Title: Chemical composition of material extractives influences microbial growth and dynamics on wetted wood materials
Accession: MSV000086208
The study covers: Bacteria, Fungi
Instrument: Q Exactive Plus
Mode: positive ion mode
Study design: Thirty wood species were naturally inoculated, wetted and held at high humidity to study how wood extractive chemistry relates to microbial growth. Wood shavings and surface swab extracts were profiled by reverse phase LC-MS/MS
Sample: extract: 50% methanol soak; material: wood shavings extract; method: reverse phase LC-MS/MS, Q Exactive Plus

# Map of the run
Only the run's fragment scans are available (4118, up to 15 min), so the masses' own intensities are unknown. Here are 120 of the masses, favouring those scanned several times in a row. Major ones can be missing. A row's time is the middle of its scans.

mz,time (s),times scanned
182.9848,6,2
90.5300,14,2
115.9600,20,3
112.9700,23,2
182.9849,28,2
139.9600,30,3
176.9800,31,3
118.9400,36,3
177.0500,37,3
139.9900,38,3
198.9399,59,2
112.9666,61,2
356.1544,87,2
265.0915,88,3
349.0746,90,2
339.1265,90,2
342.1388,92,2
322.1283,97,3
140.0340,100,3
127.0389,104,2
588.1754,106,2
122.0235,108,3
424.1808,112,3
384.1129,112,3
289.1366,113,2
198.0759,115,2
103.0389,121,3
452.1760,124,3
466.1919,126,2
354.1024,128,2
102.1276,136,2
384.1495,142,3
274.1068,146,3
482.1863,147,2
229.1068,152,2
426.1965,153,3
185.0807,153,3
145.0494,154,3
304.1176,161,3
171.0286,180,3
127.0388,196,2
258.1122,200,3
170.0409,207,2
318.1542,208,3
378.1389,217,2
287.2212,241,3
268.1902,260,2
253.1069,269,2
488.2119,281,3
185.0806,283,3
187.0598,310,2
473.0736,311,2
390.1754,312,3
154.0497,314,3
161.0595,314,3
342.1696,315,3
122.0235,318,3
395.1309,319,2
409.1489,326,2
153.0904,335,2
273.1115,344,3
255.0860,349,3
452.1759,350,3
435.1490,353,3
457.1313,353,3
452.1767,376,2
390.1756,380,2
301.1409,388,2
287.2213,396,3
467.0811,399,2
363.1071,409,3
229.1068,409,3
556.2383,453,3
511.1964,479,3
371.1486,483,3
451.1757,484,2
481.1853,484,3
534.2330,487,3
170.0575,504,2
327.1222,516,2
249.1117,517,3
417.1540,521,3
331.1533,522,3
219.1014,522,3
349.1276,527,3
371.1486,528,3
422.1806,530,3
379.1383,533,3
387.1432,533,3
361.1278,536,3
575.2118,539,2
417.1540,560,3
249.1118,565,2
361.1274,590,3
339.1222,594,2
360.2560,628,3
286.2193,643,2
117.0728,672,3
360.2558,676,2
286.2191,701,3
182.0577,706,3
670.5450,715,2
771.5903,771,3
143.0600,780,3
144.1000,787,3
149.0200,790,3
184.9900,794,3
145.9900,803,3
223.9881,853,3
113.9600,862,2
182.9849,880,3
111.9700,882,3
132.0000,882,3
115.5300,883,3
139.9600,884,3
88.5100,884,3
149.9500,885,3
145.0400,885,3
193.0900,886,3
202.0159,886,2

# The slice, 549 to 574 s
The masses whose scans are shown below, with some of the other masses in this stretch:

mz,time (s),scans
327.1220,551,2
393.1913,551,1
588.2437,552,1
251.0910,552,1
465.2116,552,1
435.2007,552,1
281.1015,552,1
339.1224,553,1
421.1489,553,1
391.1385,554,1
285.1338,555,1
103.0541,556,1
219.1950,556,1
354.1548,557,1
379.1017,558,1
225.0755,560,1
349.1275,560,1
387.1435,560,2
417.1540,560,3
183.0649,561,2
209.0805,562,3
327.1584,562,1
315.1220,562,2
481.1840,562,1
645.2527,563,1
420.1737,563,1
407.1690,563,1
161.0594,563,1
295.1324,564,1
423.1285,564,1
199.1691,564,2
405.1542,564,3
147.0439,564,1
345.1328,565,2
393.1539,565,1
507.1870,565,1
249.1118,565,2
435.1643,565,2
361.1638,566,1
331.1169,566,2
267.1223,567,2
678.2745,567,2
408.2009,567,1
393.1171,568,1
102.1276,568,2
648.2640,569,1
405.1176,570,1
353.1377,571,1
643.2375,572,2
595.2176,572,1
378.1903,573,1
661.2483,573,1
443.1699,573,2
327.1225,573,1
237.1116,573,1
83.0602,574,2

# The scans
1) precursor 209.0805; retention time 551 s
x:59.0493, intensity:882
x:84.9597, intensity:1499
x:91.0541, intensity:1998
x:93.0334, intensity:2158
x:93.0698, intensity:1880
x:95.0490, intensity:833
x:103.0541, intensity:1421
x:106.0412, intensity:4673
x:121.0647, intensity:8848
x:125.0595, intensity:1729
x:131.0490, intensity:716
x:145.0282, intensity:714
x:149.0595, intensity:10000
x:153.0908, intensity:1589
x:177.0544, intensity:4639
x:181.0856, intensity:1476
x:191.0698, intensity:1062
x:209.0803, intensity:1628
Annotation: The ion is C11H13O4+.
Fragment ions:
209.0803 C11H13O4+ precursor
191.0698 C11H11O3+ (H2O lost)
181.0856 C10H13O3+ (CO lost)
177.0544 C10H9O3+ (CH4O lost)
153.0908 C9H13O2+ (C2O2 lost)
149.0595 C9H9O2+ (C2H4O2 lost)
145.0282 C9H5O2+
131.0490 C9H7O+ (C2H6O3 lost)
125.0595 C7H9O2+ (C4H4O2 lost)
121.0647 C8H9O+ (C3H4O3 lost)
106.0412 C7H6O+•
103.0541 C8H7+
95.0490 C6H7O+
93.0698 C7H9+
93.0334 C6H5O+
91.0541 C7H7+
59.0493 C3H7O+

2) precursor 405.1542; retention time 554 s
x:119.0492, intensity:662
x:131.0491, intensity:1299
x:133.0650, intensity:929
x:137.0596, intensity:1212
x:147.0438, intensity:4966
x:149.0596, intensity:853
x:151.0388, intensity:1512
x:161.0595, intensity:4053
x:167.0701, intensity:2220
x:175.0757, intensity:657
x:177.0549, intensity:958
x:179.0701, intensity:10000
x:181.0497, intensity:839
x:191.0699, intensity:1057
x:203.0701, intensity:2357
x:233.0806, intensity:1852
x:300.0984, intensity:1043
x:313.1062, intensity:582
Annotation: The ion is C21H25O8+.
Fragment ions:
313.1062 C18H17O5+ (C3H8O3 lost)
300.0984 C17H16O5+•
233.0806 C13H13O4+
203.0701 C12H11O3+
191.0699 C11H11O3+
181.0497 C9H9O4+
179.0701 C10H11O3+
177.0549 C10H9O3+
175.0757 C11H11O2+
167.0701 C9H11O3+
161.0595 C10H9O2+
151.0388 C8H7O3+
149.0596 C9H9O2+
147.0438 C9H7O2+
137.0596 C8H9O2+
133.0650 C9H9O+
131.0491 C9H7O+
119.0492 C8H7O+

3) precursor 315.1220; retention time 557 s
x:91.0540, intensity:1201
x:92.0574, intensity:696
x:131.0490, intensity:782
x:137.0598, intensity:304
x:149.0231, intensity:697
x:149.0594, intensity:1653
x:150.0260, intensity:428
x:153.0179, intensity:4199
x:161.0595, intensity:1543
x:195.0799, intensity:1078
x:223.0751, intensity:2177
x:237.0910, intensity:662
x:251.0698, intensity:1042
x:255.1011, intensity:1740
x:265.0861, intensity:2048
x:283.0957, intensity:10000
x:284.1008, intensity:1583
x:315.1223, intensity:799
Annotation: Likely formula C18H18O5 ([M+H]+, ion C18H19O5+).
Fragment ions:
315.1223 C18H19O5+ precursor
283.0957 C17H15O4+ (CH4O lost)
265.0861 C17H13O3+
255.1011 C16H15O3+ (C2H4O2 lost)
251.0698 C16H11O3+
237.0910 C16H13O2+ (C2H6O3 lost)
223.0751 C15H11O2+ (C3H8O3 lost)
195.0799 C14H11O+
161.0595 C10H9O2+
153.0179 C7H5O4+
149.0594 C9H9O2+
149.0231 C8H5O3+
131.0490 C9H7O+
91.0540 C7H7+

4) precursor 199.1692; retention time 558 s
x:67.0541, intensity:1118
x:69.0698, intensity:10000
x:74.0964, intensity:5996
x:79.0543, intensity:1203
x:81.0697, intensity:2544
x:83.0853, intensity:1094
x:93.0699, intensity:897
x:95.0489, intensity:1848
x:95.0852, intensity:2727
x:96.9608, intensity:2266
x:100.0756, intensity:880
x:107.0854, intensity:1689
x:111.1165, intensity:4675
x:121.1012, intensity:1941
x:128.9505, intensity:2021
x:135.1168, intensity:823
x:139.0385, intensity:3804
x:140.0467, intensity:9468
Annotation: The ion is C12H23O2+.
Fragment ions:
135.1168 C10H15+
121.1012 C9H13+
111.1165 C8H15+ (C4H8O2 lost)
107.0854 C8H11+
95.0852 C7H11+
95.0489 C6H7O+
93.0699 C7H9+
83.0853 C6H11+
81.0697 C6H9+
79.0543 C6H7+
69.0698 C5H9+
67.0541 C5H7+

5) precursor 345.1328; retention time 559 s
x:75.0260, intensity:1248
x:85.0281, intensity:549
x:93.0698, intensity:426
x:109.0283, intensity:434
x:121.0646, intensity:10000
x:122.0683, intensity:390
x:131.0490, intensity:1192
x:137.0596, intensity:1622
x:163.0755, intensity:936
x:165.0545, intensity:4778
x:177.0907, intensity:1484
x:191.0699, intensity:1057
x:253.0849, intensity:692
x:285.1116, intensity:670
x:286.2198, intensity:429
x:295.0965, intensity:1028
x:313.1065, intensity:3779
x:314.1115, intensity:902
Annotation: The ion is C19H21O6+.
Fragment ions:
313.1065 C18H17O5+ (CH4O lost)
295.0965 C18H15O4+
285.1116 C17H17O4+ (C2H4O2 lost)
253.0849 C16H13O3+ (C3H8O3 lost)
191.0699 C11H11O3+
177.0907 C11H13O2+
165.0545 C9H9O3+
163.0755 C10H11O2+
137.0596 C8H9O2+
131.0490 C9H7O+
121.0646 C8H9O+
109.0283 C6H5O2+
93.0698 C7H9+
85.0281 C4H5O2+

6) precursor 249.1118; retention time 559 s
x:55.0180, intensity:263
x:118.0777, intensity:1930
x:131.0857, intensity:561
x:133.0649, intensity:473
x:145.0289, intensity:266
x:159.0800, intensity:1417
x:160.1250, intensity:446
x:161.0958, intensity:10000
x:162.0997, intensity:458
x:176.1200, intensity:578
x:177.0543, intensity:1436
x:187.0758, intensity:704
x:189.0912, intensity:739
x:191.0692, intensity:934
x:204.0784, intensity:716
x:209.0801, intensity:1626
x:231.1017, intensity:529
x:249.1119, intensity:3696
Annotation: The ion is C14H17O4+.
Fragment ions:
249.1119 C14H17O4+ precursor
231.1017 C14H15O3+ (H2O lost)
209.0801 C11H13O4+ (C3H4 lost)
191.0692 C11H11O3+ (C3H6O lost)
189.0912 C12H13O2+ (C2H4O2 lost)
187.0758 C12H11O2+ (C2H6O2 lost)
177.0543 C10H9O3+ (C4H8O lost)
161.0958 C11H13O+ (C3H4O3 lost)
159.0800 C11H11O+ (C3H6O3 lost)
133.0649 C9H9O+
131.0857 C10H11+
118.0777 C9H10+•

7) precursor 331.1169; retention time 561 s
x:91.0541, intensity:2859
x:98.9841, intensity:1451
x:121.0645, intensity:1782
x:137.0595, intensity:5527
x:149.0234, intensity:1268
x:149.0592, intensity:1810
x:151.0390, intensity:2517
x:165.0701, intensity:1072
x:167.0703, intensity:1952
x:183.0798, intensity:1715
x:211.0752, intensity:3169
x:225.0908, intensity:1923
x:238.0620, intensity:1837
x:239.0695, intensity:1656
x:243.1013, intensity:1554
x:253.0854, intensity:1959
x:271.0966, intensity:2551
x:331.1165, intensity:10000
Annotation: The ion is C18H19O6+.
Fragment ions:
331.1165 C18H19O6+ precursor
271.0966 C16H15O4+ (C2H4O2 lost)
253.0854 C16H13O3+ (C2H6O3 lost)
243.1013 C15H15O3+ (C3H4O3 lost)
239.0695 C15H11O3+ (C3H8O3 lost)
238.0620 C15H10O3+•
225.0908 C15H13O2+
211.0752 C14H11O2+
183.0798 C13H11O+
167.0703 C9H11O3+
165.0701 C13H9+
151.0390 C8H7O3+
149.0592 C9H9O2+
149.0234 C8H5O3+
137.0595 C8H9O2+
121.0645 C8H9O+
91.0541 C7H7+

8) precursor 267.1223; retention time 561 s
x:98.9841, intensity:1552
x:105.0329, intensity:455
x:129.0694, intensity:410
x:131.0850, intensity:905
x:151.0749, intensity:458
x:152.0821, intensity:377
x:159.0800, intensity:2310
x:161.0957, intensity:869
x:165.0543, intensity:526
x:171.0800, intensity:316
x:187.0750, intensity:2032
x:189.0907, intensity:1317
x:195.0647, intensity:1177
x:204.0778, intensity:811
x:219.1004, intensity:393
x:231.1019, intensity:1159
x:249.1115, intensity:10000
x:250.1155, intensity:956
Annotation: Likely formula C14H18O5 ([M+H]+, ion C14H19O5+).
Fragment ions:
249.1115 C14H17O4+ (H2O lost)
231.1019 C14H15O3+ (2 H2O lost)
195.0647 C10H11O4+ (C4H8O lost)
189.0907 C12H13O2+ (C2H6O3 lost)
187.0750 C12H11O2+
165.0543 C9H9O3+
161.0957 C11H13O+
159.0800 C11H11O+
151.0749 C9H11O2+
131.0850 C10H11+
129.0694 C10H9+
105.0329 C7H5O+

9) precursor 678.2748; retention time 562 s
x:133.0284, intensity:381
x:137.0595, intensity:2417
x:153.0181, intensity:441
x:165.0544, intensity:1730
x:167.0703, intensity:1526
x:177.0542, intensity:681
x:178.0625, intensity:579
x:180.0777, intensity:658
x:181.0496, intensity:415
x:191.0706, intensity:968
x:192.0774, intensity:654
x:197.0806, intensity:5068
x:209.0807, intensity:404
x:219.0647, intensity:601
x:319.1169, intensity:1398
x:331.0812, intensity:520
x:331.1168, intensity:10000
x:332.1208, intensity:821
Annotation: Likely formula C33H40O14 ([M+NH4]+, ion C33H44NO14+). Class: Furanoid lignans.
Fragment ions:
331.1168 C18H19O6+
331.0812 C17H15O7+
319.1169 C17H19O6+
219.0647 C12H11O4+
209.0807 C11H13O4+
197.0806 C10H13O4+
191.0706 C11H11O3+
181.0496 C9H9O4+
177.0542 C10H9O3+
167.0703 C9H11O3+
165.0544 C9H9O3+
153.0181 C7H5O4+
137.0595 C8H9O2+

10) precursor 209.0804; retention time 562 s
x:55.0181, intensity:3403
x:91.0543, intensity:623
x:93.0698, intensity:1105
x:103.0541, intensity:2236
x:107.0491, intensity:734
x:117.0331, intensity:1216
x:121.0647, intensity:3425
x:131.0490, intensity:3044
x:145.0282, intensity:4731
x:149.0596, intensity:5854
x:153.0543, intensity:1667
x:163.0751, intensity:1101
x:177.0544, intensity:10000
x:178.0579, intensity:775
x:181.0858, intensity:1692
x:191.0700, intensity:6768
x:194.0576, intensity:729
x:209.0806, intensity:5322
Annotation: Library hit: Sinapaldehyde; C11H12O4; [M+H]+; COc1cc(C=CC=O)cc(OC)c1O.
Fragment ions:
209.0806 C11H13O4+ precursor
191.0700 C11H11O3+ (H2O lost)
177.0544 C10H9O3+ feruloyl acylium
153.0543 C8H9O3+ (*c1cc(OC)c(O)c(OC)c1)
149.0596 C9H9O2+ (C2H4O2 lost)
145.0282 C9H5O2+
131.0490 C9H7O+ (C2H6O3 lost)
121.0647 C8H9O+ (C3H4O3 lost)
117.0331 C8H5O+ (C3H8O3 lost)
107.0491 C7H7O+
103.0541 C8H7+
93.0698 C7H9+
91.0543 C7H7+ benzyl/tropylium
55.0181 C3H3O+

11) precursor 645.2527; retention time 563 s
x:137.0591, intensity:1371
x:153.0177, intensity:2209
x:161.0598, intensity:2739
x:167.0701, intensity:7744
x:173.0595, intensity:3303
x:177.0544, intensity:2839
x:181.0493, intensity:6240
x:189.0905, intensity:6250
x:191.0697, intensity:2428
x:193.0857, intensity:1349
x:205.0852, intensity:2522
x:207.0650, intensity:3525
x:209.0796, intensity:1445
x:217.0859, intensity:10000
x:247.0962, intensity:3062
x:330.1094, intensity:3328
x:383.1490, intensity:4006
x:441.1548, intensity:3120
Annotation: Likely formula C33H40O13 ([M+H]+, ion C33H41O13+).
Fragment ions:
441.1548 C24H25O8+
383.1490 C22H23O6+
330.1094 C18H18O6+•
247.0962 C14H15O4+
217.0859 C13H13O3+
209.0796 C11H13O4+
207.0650 C11H11O4+
205.0852 C12H13O3+
193.0857 C11H13O3+
191.0697 C11H11O3+
189.0905 C12H13O2+
181.0493 C9H9O4+
177.0544 C10H9O3+
173.0595 C11H9O2+
167.0701 C9H11O3+
161.0598 C10H9O2+
153.0177 C7H5O4+
137.0591 C8H9O2+

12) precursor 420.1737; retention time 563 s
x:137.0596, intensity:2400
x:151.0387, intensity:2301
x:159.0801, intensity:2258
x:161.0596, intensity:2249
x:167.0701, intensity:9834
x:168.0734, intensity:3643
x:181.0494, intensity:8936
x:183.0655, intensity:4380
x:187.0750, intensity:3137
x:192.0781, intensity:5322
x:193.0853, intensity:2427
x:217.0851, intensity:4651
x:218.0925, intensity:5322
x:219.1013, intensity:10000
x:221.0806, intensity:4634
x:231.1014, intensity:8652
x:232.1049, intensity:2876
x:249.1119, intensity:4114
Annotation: Formula candidates: C18H27N3NaO7+ 0.21. Low-mass fragments fit 137.0596 C8H9O2+.

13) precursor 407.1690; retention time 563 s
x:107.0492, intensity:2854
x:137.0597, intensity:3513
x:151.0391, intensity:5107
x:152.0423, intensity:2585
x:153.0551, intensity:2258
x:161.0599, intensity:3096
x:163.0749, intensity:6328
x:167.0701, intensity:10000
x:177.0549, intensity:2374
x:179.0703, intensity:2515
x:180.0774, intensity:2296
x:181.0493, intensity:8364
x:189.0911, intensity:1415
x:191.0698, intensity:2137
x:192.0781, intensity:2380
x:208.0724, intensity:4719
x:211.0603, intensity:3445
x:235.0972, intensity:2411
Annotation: Likely formula C21H26O8 ([M+H]+, ion C21H27O8+).
Fragment ions:
211.0603 C10H11O5+
208.0724 C11H12O4+•
192.0781 C11H12O3+•
191.0698 C11H11O3+
189.0911 C12H13O2+
181.0493 C9H9O4+
180.0774 C10H12O3+•
179.0703 C10H11O3+
177.0549 C10H9O3+
167.0701 C9H11O3+
163.0749 C10H11O2+
161.0599 C10H9O2+
153.0551 C8H9O3+
151.0391 C8H7O3+
137.0597 C8H9O2+
107.0492 C7H7O+

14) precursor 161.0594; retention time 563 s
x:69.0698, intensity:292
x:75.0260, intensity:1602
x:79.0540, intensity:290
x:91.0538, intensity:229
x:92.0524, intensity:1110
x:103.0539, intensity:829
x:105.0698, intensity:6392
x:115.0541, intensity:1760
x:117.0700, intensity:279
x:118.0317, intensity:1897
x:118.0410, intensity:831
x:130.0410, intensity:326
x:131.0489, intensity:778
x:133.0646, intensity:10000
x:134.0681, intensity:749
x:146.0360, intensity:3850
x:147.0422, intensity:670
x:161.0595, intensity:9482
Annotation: The ion is C10H9O2+. Class: Cinnamic acids and derivatives.
Fragment ions:
161.0595 C10H9O2+ precursor
146.0360 C9H6O2+•
133.0646 C9H9O+ (CO lost)
131.0489 C9H7O+ (CH2O lost)
115.0541 C9H7+ (CH2O2 lost)
105.0698 C8H9+ (C2O2 lost)
103.0539 C8H7+ (C2H2O2 lost)

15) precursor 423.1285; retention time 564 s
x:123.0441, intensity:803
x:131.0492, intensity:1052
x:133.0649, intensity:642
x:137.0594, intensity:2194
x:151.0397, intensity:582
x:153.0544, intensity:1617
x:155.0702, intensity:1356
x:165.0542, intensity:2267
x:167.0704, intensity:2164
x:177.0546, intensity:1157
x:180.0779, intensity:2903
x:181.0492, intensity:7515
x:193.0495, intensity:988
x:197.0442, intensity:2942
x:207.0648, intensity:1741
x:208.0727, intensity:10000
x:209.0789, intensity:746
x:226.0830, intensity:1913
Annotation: Likely formula C20H22O10 ([M+H]+, ion C20H23O10+).
Possible structures for C20H22O10 [M+H]+ (probability):
COc1cc(C(=O)C(CO)Oc2c(OC)cc(C(=O)O)cc2OC)cc(OC)c1O 0.47
none of these 0.53
Fragment ions:
226.0830 C11H14O5+•
208.0727 C11H12O4+•
207.0648 C11H11O4+
197.0442 C9H9O5+
193.0495 C10H9O4+
181.0492 C9H9O4+
180.0779 C10H12O3+•
177.0546 C10H9O3+
167.0704 C9H11O3+
165.0542 C9H9O3+
155.0702 C8H11O3+
153.0544 C8H9O3+
151.0397 C8H7O3+
137.0594 C8H9O2+
133.0649 C9H9O+
131.0492 C9H7O+
123.0441 C7H7O2+

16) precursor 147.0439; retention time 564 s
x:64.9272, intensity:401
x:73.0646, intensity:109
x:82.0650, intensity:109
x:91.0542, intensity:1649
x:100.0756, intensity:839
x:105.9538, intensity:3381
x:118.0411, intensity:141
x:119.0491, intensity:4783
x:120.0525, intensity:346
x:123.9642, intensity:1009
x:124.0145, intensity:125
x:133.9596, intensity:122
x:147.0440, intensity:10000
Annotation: The ion is C9H7O2+. Possibly formed in the source.
Fragment ions:
147.0440 C9H7O2+ precursor
119.0491 C8H7O+ (CO lost)
91.0542 C7H7+ (C2O2 lost)

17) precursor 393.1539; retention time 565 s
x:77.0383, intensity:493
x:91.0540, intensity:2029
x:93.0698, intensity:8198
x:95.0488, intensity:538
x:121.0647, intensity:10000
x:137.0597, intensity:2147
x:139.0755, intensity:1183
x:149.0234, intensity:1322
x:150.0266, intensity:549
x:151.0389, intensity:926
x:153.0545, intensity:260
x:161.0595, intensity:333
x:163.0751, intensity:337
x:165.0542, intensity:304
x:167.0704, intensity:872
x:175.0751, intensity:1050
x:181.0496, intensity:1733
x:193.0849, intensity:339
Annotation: Likely formula C20H24O8 ([M+H]+, ion C20H25O8+).
Fragment ions:
181.0496 C9H9O4+
175.0751 C11H11O2+
167.0704 C9H11O3+
151.0389 C8H7O3+
149.0234 C8H5O3+
139.0755 C8H11O2+
137.0597 C8H9O2+
121.0647 C8H9O+
95.0488 C6H7O+
93.0698 C7H9+
91.0540 C7H7+
77.0383 C6H5+

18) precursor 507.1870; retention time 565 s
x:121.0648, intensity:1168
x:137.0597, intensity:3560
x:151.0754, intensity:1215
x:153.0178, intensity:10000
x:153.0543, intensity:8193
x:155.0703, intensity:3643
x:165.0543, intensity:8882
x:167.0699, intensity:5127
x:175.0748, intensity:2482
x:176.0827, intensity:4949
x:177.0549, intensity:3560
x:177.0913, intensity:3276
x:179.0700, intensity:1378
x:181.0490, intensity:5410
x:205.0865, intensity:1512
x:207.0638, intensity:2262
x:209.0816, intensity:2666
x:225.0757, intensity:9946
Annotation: Formula candidates: C26H27N4O7+ 0.13. Low-mass fragments fit 155.0703 C8H11O3+, 153.0543 C8H9O3+, 151.0754 C9H11O2+, 137.0597 C8H9O2+, 121.0648 C8H9O+.

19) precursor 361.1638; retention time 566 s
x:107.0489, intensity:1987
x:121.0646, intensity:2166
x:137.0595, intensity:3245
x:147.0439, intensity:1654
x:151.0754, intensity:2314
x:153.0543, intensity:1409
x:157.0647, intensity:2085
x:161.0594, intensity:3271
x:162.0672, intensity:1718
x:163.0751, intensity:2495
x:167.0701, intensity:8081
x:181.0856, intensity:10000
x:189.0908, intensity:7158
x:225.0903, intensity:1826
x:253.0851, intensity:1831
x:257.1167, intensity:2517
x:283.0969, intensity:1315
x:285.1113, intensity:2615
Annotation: The ion is C20H25O6+.
Fragment ions:
285.1113 C17H17O4+ (C3H8O2 lost)
283.0969 C17H15O4+
257.1167 C16H17O3+
225.0903 C15H13O2+
189.0908 C12H13O2+
181.0856 C10H13O3+
167.0701 C9H11O3+
163.0751 C10H11O2+
162.0672 C10H10O2+•
161.0594 C10H9O2+
157.0647 C11H9O+
153.0543 C8H9O3+
151.0754 C9H11O2+
147.0439 C9H7O2+
137.0595 C8H9O2+
121.0646 C8H9O+
107.0489 C7H7O+

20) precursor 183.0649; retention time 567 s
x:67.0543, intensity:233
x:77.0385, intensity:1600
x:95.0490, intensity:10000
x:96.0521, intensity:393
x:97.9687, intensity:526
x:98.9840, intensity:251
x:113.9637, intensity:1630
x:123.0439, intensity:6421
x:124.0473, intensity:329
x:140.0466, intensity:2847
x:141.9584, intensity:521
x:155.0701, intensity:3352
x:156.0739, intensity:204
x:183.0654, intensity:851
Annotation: Neutral formula C9H10O4 ([M+H]+); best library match Syringaldehyde, SMILES COc1cc(C=O)cc(OC)c1O. Compound class: Benzenoids > Phenols.
Fragment ions:
183.0654 C9H11O4+ precursor
155.0701 C8H11O3+ (CO lost)
140.0466 C7H8O3+•
123.0439 C7H7O2+ (C2H4O2 lost)
95.0490 C6H7O+ (C3H4O3 lost)
77.0385 C6H5+ phenyl
67.0543 C5H7+

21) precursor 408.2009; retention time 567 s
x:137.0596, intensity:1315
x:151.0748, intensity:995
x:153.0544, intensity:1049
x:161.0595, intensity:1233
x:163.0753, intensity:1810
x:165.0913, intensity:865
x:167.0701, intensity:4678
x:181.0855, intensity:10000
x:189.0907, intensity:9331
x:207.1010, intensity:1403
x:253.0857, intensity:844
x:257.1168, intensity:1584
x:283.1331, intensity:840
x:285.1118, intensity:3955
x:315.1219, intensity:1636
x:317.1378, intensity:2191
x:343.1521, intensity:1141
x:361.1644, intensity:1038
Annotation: Likely formula C21H26O7 ([M+NH4]+, ion C21H30NO7+).
Fragment ions:
361.1644 C20H25O6+ (CH5NO lost)
343.1521 C20H23O5+
317.1378 C18H21O5+ (C3H9NO2 lost)
315.1219 C18H19O5+
283.1331 C18H19O3+
257.1168 C16H17O3+
207.1010 C12H15O3+
189.0907 C12H13O2+
181.0855 C10H13O3+
167.0701 C9H11O3+
165.0913 C10H13O2+
163.0753 C10H11O2+
161.0595 C10H9O2+
153.0544 C8H9O3+
151.0748 C9H11O2+
137.0596 C8H9O2+

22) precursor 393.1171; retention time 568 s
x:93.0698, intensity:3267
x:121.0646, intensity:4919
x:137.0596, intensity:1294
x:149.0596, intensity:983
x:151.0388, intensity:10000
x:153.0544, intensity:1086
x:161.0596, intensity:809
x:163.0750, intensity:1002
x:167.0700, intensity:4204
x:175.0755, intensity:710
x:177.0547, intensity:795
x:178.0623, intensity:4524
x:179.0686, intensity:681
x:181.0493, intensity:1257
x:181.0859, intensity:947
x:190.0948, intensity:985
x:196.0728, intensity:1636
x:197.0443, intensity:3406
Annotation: Likely formula C19H20O9 ([M+H]+, ion C19H21O9+).
Possible structures for C19H20O9 [M+H]+ (probability):
COc1cc(C(=O)C(CO)Oc2c(OC)cc(C(=O)O)cc2OC)ccc1O (in silico) 0.18
none of these 0.82
Fragment ions:
197.0443 C9H9O5+
196.0728 C10H12O4+•
181.0859 C10H13O3+
181.0493 C9H9O4+
178.0623 C10H10O3+•
177.0547 C10H9O3+
175.0755 C11H11O2+
167.0700 C9H11O3+
163.0750 C10H11O2+
161.0596 C10H9O2+
153.0544 C8H9O3+
151.0388 C8H7O3+
149.0596 C9H9O2+
137.0596 C8H9O2+
121.0646 C8H9O+
93.0698 C7H9+

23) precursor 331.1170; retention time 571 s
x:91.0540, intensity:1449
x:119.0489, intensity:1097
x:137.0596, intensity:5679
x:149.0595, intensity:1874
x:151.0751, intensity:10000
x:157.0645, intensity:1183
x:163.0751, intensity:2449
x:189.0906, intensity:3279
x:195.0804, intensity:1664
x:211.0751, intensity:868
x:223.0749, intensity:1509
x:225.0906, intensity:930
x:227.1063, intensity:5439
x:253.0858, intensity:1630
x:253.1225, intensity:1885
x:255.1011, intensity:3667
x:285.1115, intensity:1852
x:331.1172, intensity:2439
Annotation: Tentative composition C18H19O6+.
Fragment ions:
331.1172 C18H19O6+ precursor
285.1115 C17H17O4+ (CH2O2 lost)
255.1011 C16H15O3+ (C2H4O3 lost)
253.1225 C17H17O2+ (CH2O4 lost)
253.0858 C16H13O3+ (C2H6O3 lost)
227.1063 C15H15O2+
225.0906 C15H13O2+
223.0749 C15H11O2+
211.0751 C14H11O2+
195.0804 C14H11O+
189.0906 C12H13O2+
163.0751 C10H11O2+
157.0645 C11H9O+
151.0751 C9H11O2+
149.0595 C9H9O2+
137.0596 C8H9O2+
119.0489 C8H7O+
91.0540 C7H7+

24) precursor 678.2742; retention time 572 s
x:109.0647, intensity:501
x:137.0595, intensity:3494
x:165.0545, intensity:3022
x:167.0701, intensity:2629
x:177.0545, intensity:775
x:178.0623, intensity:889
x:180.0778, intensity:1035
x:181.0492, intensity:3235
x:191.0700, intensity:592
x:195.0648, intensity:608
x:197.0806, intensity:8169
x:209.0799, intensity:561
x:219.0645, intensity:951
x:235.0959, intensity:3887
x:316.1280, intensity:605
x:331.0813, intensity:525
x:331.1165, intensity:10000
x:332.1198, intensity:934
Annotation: Likely formula C33H40O14 ([M+NH4]+, ion C33H44NO14+). Class: Furanoid lignans.
Fragment ions:
331.1165 C18H19O6+
331.0813 C17H15O7+
235.0959 C13H15O4+
219.0645 C12H11O4+
209.0799 C11H13O4+
197.0806 C10H13O4+
195.0648 C10H11O4+
191.0700 C11H11O3+
181.0492 C9H9O4+
180.0778 C10H12O3+•
177.0545 C10H9O3+
167.0701 C9H11O3+
165.0545 C9H9O3+
137.0595 C8H9O2+
109.0647 C7H9O+

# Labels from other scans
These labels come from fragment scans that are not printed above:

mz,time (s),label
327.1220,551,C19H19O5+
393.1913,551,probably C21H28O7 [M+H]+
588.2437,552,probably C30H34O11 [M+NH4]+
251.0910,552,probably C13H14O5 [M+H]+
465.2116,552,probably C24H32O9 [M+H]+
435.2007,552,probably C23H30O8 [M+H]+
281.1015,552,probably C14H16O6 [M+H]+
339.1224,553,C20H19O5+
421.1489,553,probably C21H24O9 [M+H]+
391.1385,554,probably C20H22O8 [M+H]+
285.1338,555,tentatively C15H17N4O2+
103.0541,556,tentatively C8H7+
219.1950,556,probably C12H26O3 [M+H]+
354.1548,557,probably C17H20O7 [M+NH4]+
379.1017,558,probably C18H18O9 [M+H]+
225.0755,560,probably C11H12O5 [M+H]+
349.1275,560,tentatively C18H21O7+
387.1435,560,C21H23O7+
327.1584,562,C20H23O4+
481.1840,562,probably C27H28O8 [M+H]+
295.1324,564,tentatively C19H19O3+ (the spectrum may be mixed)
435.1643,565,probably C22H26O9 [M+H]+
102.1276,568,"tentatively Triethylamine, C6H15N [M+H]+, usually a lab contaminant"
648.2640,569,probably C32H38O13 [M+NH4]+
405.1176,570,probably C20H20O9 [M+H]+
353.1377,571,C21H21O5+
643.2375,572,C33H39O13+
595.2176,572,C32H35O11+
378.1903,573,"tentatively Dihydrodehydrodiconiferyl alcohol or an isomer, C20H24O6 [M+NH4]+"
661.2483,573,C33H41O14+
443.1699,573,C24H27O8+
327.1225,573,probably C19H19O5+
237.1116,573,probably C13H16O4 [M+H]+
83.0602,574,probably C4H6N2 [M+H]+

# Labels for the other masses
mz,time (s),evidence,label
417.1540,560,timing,probably [M+H-H2O]+ of the molecule that gives 435.1643 (C22H26O9)
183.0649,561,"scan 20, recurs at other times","putatively Syringaldehyde, C9H10O4 [M+H]+ (perhaps background, or a peak's tail)"
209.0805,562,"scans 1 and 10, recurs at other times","putatively Sinapaldehyde, C11H12O4 [M+H]+ (perhaps background, or a peak's tail)"
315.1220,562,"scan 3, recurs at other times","probably C18H18O5 [M+H]+ (perhaps background, or a peak's tail)"
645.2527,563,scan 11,probably C33H40O13 [M+H]+
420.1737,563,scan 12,unknown
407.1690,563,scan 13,probably C21H26O8 [M+H]+
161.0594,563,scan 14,C10H9O2+
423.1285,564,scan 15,probably C20H22O10 [M+H]+
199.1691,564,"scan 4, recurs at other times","C12H23O2+ (perhaps background, or a peak's tail)"
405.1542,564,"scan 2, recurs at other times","C21H25O8+ (perhaps background, or a peak's tail)"
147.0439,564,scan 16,C9H7O2+
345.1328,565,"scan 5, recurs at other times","C19H21O6+ (perhaps background, or a peak's tail)"
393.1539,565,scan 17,probably C20H24O8 [M+H]+
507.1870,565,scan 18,unknown
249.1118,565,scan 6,C14H17O4+
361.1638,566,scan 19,C20H25O6+
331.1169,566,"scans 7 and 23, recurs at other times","C18H19O6+ (perhaps background, or a peak's tail)"
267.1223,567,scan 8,probably C14H18O5 [M+H]+
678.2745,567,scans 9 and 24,probably C33H40O14 [M+NH4]+
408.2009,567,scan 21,probably C21H26O7 [M+NH4]+
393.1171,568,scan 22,probably C19H20O9 [M+H]+

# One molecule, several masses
- At 565 s, 2 masses probably come from one molecule, C22H26O9: 435.1643 [M+H]+ and 417.1540 [M+H-H2O]+.